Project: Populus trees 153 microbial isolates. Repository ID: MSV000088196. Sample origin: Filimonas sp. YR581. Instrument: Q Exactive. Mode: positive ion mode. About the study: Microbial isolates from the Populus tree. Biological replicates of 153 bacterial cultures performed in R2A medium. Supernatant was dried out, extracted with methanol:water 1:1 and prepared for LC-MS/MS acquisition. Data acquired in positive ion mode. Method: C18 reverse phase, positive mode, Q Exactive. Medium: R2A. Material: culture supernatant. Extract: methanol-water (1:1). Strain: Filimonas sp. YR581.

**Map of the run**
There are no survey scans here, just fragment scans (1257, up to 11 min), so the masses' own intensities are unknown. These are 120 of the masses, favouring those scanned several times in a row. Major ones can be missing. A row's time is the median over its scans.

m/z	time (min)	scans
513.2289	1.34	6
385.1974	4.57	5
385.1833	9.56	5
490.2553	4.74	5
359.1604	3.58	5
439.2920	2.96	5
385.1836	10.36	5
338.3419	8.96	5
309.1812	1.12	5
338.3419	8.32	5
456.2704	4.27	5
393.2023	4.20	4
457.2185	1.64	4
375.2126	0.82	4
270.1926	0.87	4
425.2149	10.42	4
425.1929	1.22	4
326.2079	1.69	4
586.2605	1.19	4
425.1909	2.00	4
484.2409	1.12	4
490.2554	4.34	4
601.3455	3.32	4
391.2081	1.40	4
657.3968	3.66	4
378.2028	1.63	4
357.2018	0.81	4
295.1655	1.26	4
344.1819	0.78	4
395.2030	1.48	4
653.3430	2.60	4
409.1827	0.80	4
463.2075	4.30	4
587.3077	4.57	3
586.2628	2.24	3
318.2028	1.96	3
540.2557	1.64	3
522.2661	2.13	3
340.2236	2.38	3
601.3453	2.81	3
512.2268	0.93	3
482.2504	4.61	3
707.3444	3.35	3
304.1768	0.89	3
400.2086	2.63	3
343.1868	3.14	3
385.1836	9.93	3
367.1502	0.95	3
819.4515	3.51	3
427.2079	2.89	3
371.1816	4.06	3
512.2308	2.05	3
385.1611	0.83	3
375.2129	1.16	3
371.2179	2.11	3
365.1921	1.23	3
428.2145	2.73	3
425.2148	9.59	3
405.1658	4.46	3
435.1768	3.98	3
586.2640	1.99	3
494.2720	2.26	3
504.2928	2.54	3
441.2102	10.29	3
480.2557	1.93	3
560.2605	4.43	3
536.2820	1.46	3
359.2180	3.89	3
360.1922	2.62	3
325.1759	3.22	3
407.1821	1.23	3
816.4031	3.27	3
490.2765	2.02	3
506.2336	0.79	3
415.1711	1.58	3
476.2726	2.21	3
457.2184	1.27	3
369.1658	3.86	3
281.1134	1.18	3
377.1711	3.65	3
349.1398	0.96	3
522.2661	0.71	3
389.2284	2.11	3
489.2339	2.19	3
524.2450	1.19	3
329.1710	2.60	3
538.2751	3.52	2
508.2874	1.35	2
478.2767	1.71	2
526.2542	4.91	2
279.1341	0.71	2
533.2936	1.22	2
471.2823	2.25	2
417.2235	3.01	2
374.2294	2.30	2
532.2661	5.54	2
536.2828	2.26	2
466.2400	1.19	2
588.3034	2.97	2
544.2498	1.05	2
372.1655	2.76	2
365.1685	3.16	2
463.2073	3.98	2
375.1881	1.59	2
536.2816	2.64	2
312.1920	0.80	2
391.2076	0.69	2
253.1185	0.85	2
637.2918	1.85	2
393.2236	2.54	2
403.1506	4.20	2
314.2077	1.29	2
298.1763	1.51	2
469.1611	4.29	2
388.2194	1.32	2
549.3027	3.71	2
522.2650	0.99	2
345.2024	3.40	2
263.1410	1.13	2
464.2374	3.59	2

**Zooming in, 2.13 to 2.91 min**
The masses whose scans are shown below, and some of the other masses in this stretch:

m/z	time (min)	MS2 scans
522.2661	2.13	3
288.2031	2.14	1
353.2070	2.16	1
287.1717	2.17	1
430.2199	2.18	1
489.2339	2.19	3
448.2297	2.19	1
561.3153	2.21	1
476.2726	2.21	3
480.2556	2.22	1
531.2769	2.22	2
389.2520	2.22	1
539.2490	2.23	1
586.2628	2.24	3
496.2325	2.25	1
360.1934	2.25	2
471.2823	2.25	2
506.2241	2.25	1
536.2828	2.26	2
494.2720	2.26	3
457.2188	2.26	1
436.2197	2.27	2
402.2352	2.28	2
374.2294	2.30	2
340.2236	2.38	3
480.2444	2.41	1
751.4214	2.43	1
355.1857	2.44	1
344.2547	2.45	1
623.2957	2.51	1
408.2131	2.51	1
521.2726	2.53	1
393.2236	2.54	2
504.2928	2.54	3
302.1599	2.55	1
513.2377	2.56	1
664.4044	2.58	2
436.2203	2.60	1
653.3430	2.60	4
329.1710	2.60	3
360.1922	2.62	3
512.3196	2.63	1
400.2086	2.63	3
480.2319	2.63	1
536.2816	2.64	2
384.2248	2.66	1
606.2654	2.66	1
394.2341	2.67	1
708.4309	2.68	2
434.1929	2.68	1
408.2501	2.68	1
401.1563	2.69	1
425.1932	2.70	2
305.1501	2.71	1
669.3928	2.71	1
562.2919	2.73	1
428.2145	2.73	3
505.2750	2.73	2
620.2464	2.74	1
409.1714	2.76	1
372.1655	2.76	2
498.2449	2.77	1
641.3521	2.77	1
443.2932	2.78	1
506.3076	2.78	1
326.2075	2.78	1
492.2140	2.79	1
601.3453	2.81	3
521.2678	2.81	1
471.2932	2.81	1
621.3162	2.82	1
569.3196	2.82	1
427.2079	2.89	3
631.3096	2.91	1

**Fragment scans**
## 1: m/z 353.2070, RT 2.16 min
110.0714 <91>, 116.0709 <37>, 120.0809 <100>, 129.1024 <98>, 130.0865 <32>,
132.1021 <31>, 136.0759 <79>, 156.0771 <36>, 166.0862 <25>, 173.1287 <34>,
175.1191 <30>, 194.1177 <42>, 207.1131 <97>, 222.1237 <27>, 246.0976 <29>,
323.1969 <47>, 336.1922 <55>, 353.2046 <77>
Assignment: Formula candidates: C18H29N2O5+, score 0.14. Precursor loses CH2O to 323.1969. Low-mass fragments fit 173.1287 C8H17N2O2+, 132.1021 C6H14NO2+, 130.0865 C6H12NO2+, 116.0709 C5H10NO2+, 110.0714 C5H8N3+.

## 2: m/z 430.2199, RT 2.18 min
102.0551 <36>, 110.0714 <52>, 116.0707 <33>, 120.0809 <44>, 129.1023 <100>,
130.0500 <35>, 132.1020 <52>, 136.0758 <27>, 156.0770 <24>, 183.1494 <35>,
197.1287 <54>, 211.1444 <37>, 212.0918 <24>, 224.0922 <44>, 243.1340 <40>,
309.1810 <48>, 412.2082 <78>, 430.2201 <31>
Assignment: C19H32N3O8+; most likely C19H31N3O8 as [M+H]+. No structure assigned. A better scan would help confirm this. Estimated probability 0.84.
Assigned peaks: 430.2201: precursor; 412.2082: C19H30N3O7+; 309.1810: C16H25N2O4+; 243.1340: C11H19N2O4+; 224.0922: C11H14NO4+; 212.0918: C10H14NO4+; 211.1444: C11H19N2O2+; 197.1287: C10H17N2O2+; 183.1494: C10H19N2O+; 156.0770: C6H10N3O2+; 132.1020: C6H14NO2+; 130.0500: C5H8NO3+; 116.0707: C5H10NO2+; 110.0714: C5H8N3+; 102.0551: C4H8NO2+

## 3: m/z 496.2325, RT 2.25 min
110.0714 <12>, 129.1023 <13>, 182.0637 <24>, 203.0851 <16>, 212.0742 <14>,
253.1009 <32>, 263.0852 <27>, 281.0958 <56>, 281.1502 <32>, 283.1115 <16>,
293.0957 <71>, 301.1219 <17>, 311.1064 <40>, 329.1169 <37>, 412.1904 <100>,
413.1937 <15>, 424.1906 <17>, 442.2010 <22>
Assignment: Precursor loses 3 H2O to 442.2010. Low-mass fragments fit 110.0714 C5H8N3+.

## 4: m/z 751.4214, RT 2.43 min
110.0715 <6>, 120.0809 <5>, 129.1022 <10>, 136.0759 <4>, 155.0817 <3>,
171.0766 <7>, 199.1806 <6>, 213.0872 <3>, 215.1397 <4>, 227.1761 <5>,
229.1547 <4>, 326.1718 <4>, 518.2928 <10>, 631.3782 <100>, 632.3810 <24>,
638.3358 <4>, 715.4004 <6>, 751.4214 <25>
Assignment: Low-mass fragments fit 171.0766 C7H11N2O3+, 110.0715 C5H8N3+.

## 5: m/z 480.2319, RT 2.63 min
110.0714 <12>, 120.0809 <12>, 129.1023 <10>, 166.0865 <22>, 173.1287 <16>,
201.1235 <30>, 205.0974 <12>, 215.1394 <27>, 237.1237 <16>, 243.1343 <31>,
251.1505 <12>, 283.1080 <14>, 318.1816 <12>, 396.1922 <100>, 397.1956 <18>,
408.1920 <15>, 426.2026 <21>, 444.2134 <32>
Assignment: Low-mass fragments fit 173.1287 C8H17N2O2+, 110.0714 C5H8N3+.

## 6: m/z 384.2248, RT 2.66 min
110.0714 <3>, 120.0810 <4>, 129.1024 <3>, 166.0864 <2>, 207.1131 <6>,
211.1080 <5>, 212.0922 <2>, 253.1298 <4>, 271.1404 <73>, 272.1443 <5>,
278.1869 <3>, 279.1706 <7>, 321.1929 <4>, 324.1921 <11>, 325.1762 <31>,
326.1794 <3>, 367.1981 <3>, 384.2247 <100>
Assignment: Not annotated.

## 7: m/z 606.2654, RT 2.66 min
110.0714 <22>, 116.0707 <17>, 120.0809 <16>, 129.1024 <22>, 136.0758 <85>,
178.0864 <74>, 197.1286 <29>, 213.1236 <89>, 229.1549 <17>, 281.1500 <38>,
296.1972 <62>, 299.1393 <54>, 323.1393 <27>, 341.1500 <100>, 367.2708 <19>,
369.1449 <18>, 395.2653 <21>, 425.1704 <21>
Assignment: Formula candidates: C29H40N3O11+, score 0.09. Low-mass fragments fit 116.0707 C5H10NO2+, 110.0714 C5H8N3+.

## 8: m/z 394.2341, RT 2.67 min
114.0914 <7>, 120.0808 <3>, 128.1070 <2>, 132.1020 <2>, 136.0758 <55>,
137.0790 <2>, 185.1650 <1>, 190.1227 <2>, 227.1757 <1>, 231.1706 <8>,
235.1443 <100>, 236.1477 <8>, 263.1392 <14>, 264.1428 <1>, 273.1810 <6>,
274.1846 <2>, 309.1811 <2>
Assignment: C20H32N3O5+; most likely C20H31N3O5 as [M+H]+. No structure assigned. Estimated probability 0.99.
Chance of each structure for C20H31N3O5 [M+H]+: Tyr-Val-Leu, CC(C)CC(NC(=O)C(NC(=O)C(N)Cc1ccc(O)cc1)C(C)C)C(=O)O (0.11); Tyr-Val-Ile, CCC(C)C(NC(=O)C(NC(=O)C(N)Cc1ccc(O)cc1)C(C)C)C(=O)O (0.07); none of these (0.82)
Assigned peaks: 273.1810: C13H25N2O4+; 263.1392: C14H19N2O3+; 235.1443: C13H19N2O2+; 231.1706: C11H23N2O3+; 114.0914: C6H12NO+

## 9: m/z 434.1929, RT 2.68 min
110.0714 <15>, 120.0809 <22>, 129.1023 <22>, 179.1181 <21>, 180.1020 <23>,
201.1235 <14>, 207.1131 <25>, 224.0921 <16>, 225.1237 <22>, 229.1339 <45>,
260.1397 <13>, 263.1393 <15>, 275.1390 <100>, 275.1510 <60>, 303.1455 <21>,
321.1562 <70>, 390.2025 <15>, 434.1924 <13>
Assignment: Tentative composition C21H28N3O7+. A better scan would help confirm this. Estimated probability 0.81.
Assigned peaks: 434.1924: precursor; 390.2025: C20H28N3O5+; 321.1562: C17H23NO5+•; 275.1510: C16H21NO3+•; 275.1390: C15H19N2O3+; 263.1393: C14H19N2O3+; 260.1397: C14H18N3O2+; 229.1339: C14H17N2O+; 225.1237: C11H17N2O3+; 224.0921: C11H14NO4+; 207.1131: C11H15N2O2+; 201.1235: C9H17N2O3+; 180.1020: C10H14NO2+; 179.1181: C10H15N2O+; 110.0714: C5H8N3+

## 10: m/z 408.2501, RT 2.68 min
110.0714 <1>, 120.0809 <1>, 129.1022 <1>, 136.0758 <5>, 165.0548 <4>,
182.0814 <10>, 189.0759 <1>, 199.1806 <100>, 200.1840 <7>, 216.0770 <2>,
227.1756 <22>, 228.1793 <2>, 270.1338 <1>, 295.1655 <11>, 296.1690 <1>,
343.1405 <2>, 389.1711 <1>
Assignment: Tentatively Ile-Leu-Tyr, CCC(C)C(N)C(=O)NC(CC(C)C)C(=O)NC(Cc1ccc(O)cc1)C(=O)O or a related isomer (C21H33N3O5, [M+H]+). Estimated probability 0.52. Likely class: Polypeptides.
Assigned peaks: 295.1655: C15H23N2O4+; 227.1756: C12H23N2O2+; 199.1806: C11H23N2O+; 182.0814: C9H12NO3+

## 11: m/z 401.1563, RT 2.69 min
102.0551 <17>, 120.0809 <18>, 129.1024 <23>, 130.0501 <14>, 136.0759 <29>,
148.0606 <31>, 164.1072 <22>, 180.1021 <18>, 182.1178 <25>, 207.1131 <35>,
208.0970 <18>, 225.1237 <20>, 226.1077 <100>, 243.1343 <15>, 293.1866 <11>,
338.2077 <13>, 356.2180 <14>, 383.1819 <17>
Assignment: Tentative composition C17H25N2O9+. Estimated probability 0.72.
Assigned peaks: 243.1343: C11H19N2O4+; 226.1077: C11H16NO4+; 225.1237: C11H17N2O3+; 208.0970: C11H14NO3+; 207.1131: C11H15N2O2+; 182.1178: C10H16NO2+; 180.1021: C10H14NO2+; 164.1072: C10H14NO+; 148.0606: C5H10NO4+; 130.0501: C5H8NO3+; 102.0551: C4H8NO2+

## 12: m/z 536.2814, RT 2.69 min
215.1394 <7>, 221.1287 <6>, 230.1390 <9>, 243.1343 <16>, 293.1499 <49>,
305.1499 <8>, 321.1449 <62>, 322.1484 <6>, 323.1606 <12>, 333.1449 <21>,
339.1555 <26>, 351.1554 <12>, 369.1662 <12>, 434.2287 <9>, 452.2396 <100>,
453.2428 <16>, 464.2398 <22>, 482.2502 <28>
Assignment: Tentative composition C23H42N3O11+. A better scan would help confirm this. Estimated probability 0.69.
Assigned peaks: 482.2502: C23H36N3O8+; 464.2398: C23H34N3O7+; 452.2396: C22H34N3O7+; 434.2287: C22H32N3O6+; 293.1499: C15H21N2O4+; 243.1343: C11H19N2O4+; 230.1390: C11H20NO4+; 221.1287: C12H17N2O2+; 215.1394: C10H19N2O3+

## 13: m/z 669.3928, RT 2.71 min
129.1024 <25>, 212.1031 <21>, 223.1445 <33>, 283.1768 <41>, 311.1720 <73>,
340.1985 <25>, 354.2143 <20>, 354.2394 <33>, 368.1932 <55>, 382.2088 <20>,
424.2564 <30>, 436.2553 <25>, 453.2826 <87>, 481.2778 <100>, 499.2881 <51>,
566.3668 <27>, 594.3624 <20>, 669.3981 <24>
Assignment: C30H53N8O9+; most likely C30H52N8O9 as [M+H]+. No structure assigned. Estimated probability 0.88. Likely class: Polypeptides.
Assigned peaks: 669.3981: precursor; 594.3624: C28H48N7O7+; 566.3668: C27H48N7O6+; 499.2881: C22H39N6O7+; 481.2778: C22H37N6O6+; 424.2564: C20H34N5O5+; 354.2143: C16H28N5O4+; 340.1985: C15H26N5O4+; 283.1768: C13H23N4O3+; 223.1445: C12H19N2O2+; 212.1031: C9H14N3O3+

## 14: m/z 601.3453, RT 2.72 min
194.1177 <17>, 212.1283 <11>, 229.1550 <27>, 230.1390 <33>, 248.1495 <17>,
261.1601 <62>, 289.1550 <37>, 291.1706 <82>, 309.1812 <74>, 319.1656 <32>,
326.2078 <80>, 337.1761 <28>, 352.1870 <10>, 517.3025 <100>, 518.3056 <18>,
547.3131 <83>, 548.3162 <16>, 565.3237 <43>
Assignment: C28H49N4O10+; most likely C28H48N4O10 as [M+H]+. No structure assigned. Estimated probability 0.72.
Assigned peaks: 565.3237: C28H45N4O8+; 547.3131: C28H43N4O7+; 352.1870: C17H26N3O5+; 337.1761: C17H25N2O5+; 326.2078: C16H28N3O4+; 319.1656: C17H23N2O4+; 309.1812: C16H25N2O4+; 291.1706: C16H23N2O3+; 289.1550: C16H21N2O3+; 261.1601: C15H21N2O2+; 248.1495: C11H22NO5+; 230.1390: C11H20NO4+; 229.1550: C11H21N2O3+; 212.1283: C11H18NO3+; 194.1177: C11H16NO2+

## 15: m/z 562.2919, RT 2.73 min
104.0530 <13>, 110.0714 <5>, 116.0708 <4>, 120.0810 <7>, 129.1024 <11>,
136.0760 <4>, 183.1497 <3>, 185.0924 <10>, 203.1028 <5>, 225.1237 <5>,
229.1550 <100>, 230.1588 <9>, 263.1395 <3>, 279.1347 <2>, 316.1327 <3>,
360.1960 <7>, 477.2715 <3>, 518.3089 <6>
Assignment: C24H44N5O8S+; most likely C24H43N5O8S as [M+H]+. No structure assigned. Estimated probability 0.85.
Assigned peaks: 360.1960: C16H30N3O4S+; 229.1550: C11H21N2O3+; 225.1237: C11H17N2O3+; 203.1028: C8H15N2O4+; 185.0924: C8H13N2O3+; 116.0708: C5H10NO2+; 110.0714: C5H8N3+; 104.0530: C4H10NS+

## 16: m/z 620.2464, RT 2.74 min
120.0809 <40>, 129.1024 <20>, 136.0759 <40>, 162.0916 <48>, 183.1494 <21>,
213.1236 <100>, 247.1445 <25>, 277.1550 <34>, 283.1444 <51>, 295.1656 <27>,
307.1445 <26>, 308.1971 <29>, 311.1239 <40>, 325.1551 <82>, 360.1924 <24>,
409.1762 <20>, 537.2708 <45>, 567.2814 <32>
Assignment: No annotation.

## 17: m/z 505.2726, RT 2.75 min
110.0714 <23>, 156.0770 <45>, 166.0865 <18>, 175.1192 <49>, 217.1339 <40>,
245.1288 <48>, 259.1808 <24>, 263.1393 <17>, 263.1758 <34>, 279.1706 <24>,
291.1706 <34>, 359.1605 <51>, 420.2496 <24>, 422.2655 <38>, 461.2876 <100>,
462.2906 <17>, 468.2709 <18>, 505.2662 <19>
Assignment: Low-mass fragments fit 156.0770 C6H10N3O2+, 110.0714 C5H8N3+.

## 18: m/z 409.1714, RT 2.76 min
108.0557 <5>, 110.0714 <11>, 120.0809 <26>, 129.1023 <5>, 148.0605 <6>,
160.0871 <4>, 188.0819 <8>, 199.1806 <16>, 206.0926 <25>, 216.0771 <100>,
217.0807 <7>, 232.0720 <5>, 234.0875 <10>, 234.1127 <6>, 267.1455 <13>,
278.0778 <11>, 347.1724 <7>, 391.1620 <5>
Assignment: Tentative composition C18H25N4O7+. This ion alone may not settle the call. Estimated probability 0.68.
Assigned peaks: 391.1620: C18H23N4O6+; 347.1724: C17H23N4O4+; 278.0778: C12H12N3O5+; 267.1455: C12H19N4O3+; 234.1127: C13H16NO3+; 234.0875: C11H12N3O3+; 232.0720: C11H10N3O3+; 216.0771: C11H10N3O2+; 206.0926: C10H12N3O2+; 188.0819: C10H10N3O+; 160.0871: C9H10N3+; 148.0605: C5H10NO4+; 110.0714: C5H8N3+; 108.0557: C5H6N3+

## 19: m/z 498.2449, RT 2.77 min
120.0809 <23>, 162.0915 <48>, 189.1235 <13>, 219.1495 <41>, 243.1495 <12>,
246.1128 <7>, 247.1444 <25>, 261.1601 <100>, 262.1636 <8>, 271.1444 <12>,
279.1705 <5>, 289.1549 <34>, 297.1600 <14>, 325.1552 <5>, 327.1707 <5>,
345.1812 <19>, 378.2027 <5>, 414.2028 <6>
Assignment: C23H36N3O9+; most likely C23H35N3O9 as [M+H]+. No structure assigned. Estimated probability 0.87.
Assigned peaks: 414.2028: C22H28N3O5+; 378.2027: C19H28N3O5+; 345.1812: C19H25N2O4+; 289.1549: C16H21N2O3+; 279.1705: C15H23N2O3+; 271.1444: C16H19N2O2+; 261.1601: C15H21N2O2+; 247.1444: C14H19N2O2+; 246.1128: C14H16NO3+; 243.1495: C15H19N2O+; 219.1495: C13H19N2O+; 189.1235: C8H17N2O3+; 162.0915: C10H12NO+

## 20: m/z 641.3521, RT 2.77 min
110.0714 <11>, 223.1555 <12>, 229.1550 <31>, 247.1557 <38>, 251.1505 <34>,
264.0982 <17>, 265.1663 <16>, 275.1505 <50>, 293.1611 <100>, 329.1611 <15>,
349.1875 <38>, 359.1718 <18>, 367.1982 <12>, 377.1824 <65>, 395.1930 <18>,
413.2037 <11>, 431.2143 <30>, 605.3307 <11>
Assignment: C29H49N6O10+; most likely C29H48N6O10 as [M+H]+. No structure assigned. A better scan would help confirm this. Estimated probability 0.75.
Assigned peaks: 605.3307: C29H45N6O8+; 431.2143: C18H31N4O8+; 413.2037: C18H29N4O7+; 367.1982: C17H27N4O5+; 349.1875: C17H25N4O4+; 329.1611: C17H21N4O3+; 293.1611: C14H21N4O3+; 275.1505: C14H19N4O2+; 265.1663: C13H21N4O2+; 264.0982: C12H14N3O4+; 251.1505: C12H19N4O2+; 247.1557: C13H19N4O+; 229.1550: C11H21N2O3+; 223.1555: C11H19N4O+; 110.0714: C5H8N3+

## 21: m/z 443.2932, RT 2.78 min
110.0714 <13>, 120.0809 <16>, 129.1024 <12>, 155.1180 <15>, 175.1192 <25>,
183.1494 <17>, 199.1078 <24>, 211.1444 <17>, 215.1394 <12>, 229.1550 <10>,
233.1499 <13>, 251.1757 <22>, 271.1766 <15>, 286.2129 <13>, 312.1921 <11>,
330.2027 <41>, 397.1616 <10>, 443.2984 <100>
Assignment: Low-mass fragments fit 155.1180 C8H15N2O+, 110.0714 C5H8N3+.

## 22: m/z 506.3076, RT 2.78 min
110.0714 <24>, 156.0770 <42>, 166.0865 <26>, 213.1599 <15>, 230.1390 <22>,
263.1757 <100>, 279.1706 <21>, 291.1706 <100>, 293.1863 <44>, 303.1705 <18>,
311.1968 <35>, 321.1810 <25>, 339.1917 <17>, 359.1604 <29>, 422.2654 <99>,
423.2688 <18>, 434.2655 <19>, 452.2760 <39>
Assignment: Precursor loses 3 H2O to 452.2760. Low-mass fragments fit 156.0770 C6H10N3O2+, 110.0714 C5H8N3+.

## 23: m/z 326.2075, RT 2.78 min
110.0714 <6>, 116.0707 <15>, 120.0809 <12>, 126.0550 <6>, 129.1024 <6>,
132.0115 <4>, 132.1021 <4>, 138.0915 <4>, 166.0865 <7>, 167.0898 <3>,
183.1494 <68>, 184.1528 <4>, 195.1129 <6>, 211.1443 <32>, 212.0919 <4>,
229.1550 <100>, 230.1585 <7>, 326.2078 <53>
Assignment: C16H28N3O4+; most likely C16H27N3O4 as [M+H]+. No structure assigned. Estimated probability 0.97. Likely class: Polypeptides.
Chance of each structure for C16H27N3O4 [M+H]+: Pro-Ile-Pro, CCC(C)C(NC(=O)C1CCCN1)C(=O)N1CCCC1C(=O)O (0.20); Pro-Pro-Ile, CCC(C)C(NC(=O)C1CCCN1C(=O)C1CCCN1)C(=O)O (0.11); Pro-Leu-Pro, CC(C)CC(NC(=O)C1CCCN1)C(=O)N1CCCC1C(=O)O (0.08); Pro-Pro-Leu, CC(C)CC(NC(=O)C1CCCN1C(=O)C1CCCN1)C(=O)O (0.05); none of these (0.56)
Assigned peaks: 326.2078: precursor; 229.1550: C11H21N2O3+; 212.0919: C10H14NO4+; 211.1443: C11H19N2O2+; 195.1129: C10H15N2O2+; 183.1494: C10H19N2O+; 166.0865: C9H12NO2+; 126.0550: C6H8NO2+; 116.0707: C5H10NO2+; 110.0714: C5H8N3+

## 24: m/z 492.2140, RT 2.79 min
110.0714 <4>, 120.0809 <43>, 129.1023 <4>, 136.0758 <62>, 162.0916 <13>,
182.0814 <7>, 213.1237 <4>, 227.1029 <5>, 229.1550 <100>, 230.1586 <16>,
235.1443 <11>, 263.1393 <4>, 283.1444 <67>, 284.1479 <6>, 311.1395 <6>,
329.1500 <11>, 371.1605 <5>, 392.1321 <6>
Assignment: Tentatively Tyr-Phe-Tyr, NC(Cc1ccc(O)cc1)C(=O)NC(Cc1ccccc1)C(=O)NC(Cc1ccc(O)cc1)C(=O)O or a related isomer (C27H29N3O6, [M+H]+). Estimated probability 0.52. Likely class: Polypeptides.
Chance of each structure for C27H29N3O6 [M+H]+: Tyr-Phe-Tyr, NC(Cc1ccc(O)cc1)C(=O)NC(Cc1ccccc1)C(=O)NC(Cc1ccc(O)cc1)C(=O)O (0.27); Phe-Tyr-Tyr, NC(Cc1ccccc1)C(=O)NC(Cc1ccc(O)cc1)C(=O)NC(Cc1ccc(O)cc1)C(=O)O (0.09); none of these (0.64)
Assigned peaks: 371.1605: C20H23N2O5+; 329.1500: C18H21N2O4+; 311.1395: C18H19N2O3+; 283.1444: C17H19N2O2+; 263.1393: C14H19N2O3+; 235.1443: C13H19N2O2+; 229.1550: C11H21N2O3+; 227.1029: C10H15N2O4+; 213.1237: C10H17N2O3+; 182.0814: C9H12NO3+; 162.0916: C10H12NO+

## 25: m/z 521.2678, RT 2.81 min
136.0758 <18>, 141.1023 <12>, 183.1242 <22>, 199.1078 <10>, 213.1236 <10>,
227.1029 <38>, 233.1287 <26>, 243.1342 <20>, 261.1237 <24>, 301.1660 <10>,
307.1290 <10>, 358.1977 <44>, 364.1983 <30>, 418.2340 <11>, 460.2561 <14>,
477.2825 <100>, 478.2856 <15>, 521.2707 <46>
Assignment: Low-mass fragments fit 141.1023 C7H13N2O+.

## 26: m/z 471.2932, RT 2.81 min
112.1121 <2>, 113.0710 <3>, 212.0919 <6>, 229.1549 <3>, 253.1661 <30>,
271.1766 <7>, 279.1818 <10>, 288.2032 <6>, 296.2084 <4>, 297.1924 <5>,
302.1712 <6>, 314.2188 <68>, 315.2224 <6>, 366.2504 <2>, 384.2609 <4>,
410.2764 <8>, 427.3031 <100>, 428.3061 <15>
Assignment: Precursor loses CO2 to 427.3031.

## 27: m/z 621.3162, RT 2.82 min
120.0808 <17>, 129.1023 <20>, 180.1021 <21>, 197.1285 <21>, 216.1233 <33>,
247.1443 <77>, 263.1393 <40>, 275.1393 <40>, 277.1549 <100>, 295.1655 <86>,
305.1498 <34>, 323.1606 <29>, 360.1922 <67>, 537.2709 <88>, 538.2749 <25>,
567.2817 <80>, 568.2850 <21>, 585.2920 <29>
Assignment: No confident match or formula.

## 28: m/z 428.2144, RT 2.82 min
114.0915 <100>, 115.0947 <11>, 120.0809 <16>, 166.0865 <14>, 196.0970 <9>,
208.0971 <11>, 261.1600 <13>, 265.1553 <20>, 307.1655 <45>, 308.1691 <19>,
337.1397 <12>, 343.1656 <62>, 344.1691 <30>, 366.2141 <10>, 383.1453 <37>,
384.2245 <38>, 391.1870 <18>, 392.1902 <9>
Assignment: Precursor loses CO2 to 384.2245. Low-mass fragments fit 114.0915 C6H12NO+.

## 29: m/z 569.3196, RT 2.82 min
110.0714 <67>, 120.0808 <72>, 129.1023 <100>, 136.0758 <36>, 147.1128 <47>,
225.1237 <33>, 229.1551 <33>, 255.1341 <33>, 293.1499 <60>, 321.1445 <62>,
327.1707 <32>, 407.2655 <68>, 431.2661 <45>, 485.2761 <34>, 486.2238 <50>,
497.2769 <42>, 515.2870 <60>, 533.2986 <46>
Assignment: C27H45N4O9+; most likely C27H44N4O9 as [M+H]+. No structure assigned. A better scan would help confirm this. Estimated probability 0.79.
Assigned peaks: 533.2986: C27H41N4O7+; 515.2870: C27H39N4O6+; 431.2661: C23H35N4O4+; 407.2655: C21H35N4O4+; 321.1445: C16H21N2O5+; 293.1499: C15H21N2O4+; 255.1341: C12H19N2O4+; 229.1551: C11H21N2O3+; 225.1237: C11H17N2O3+; 147.1128: C6H15N2O2+; 110.0714: C5H8N3+

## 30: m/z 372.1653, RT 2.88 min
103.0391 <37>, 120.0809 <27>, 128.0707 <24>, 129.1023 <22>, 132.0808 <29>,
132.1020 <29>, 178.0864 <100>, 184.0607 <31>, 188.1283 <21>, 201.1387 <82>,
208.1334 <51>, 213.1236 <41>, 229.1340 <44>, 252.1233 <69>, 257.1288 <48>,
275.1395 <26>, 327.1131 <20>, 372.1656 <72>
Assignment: C17H26NO8+; most likely C17H25NO8 as [M+H]+. No structure assigned. A better scan would help confirm this. Estimated probability 0.87.
Assigned peaks: 372.1656: precursor; 252.1233: C13H18NO4+; 208.1334: C12H18NO2+; 188.1283: C9H18NO3+; 184.0607: C8H10NO4+; 178.0864: C10H12NO2+; 132.1020: C6H14NO2+; 132.0808: C9H10N+; 128.0707: C6H10NO2+; 103.0391: C4H7O3+

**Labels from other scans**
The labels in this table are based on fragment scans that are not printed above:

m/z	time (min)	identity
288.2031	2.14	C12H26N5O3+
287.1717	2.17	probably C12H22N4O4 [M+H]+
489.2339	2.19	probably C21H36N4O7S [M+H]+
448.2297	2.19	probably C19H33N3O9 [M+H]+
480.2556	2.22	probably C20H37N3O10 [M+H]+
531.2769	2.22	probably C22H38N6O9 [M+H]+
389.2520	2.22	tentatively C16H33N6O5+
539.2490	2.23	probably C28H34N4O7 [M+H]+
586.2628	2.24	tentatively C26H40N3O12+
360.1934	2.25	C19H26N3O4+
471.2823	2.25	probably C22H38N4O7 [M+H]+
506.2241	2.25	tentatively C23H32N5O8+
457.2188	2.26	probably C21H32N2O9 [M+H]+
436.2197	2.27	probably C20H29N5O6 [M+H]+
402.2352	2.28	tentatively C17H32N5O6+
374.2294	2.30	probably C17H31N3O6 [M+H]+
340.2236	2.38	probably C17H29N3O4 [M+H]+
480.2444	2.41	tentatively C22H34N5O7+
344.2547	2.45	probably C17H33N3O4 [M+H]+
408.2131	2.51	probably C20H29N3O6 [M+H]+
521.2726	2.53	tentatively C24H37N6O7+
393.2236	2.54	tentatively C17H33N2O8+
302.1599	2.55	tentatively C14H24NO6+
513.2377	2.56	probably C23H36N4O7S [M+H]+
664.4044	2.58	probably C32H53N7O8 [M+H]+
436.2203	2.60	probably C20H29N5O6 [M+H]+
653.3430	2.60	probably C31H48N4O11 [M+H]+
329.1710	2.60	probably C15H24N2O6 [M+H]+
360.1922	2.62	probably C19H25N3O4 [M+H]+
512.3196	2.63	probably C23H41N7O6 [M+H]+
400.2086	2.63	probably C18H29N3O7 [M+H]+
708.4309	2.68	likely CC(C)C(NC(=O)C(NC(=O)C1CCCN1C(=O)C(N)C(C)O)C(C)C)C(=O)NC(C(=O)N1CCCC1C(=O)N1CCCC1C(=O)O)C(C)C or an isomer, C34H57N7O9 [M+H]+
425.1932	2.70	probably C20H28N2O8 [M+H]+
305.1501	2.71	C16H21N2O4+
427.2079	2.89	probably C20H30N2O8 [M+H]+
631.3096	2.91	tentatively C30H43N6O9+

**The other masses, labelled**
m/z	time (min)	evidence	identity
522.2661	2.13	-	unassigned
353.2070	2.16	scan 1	unassigned
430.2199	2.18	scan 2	probably C19H31N3O8 [M+H]+
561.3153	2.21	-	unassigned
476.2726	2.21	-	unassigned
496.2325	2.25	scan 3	unassigned
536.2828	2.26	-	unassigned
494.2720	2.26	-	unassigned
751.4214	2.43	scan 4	unassigned
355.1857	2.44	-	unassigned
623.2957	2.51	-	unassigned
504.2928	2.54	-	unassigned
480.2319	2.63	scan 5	unassigned
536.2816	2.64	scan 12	tentatively C23H42N3O11+
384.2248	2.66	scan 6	unassigned
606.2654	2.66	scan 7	unassigned
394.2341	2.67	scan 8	probably C20H31N3O5 [M+H]+
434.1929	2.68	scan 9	tentatively C21H28N3O7+
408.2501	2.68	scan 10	tentatively Ile-Leu-Tyr or an isomer, C21H33N3O5 [M+H]+
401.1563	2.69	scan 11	tentatively C17H25N2O9+
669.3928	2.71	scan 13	probably C30H52N8O9 [M+H]+
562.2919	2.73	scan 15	probably C24H43N5O8S [M+H]+
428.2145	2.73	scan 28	unassigned
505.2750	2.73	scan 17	unassigned
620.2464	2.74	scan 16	unassigned
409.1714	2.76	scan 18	tentatively C18H25N4O7+
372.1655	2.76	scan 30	probably C17H25NO8 [M+H]+
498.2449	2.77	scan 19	probably C23H35N3O9 [M+H]+
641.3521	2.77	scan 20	probably C29H48N6O10 [M+H]+
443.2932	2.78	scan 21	unassigned
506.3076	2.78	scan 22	unassigned
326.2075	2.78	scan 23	probably C16H27N3O4 [M+H]+
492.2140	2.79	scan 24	tentatively Tyr-Phe-Tyr or an isomer, C27H29N3O6 [M+H]+
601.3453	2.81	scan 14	probably C28H48N4O10 [M+H]+
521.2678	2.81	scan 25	unassigned
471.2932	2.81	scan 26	unassigned
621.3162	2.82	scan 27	unassigned
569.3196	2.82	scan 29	probably C27H44N4O9 [M+H]+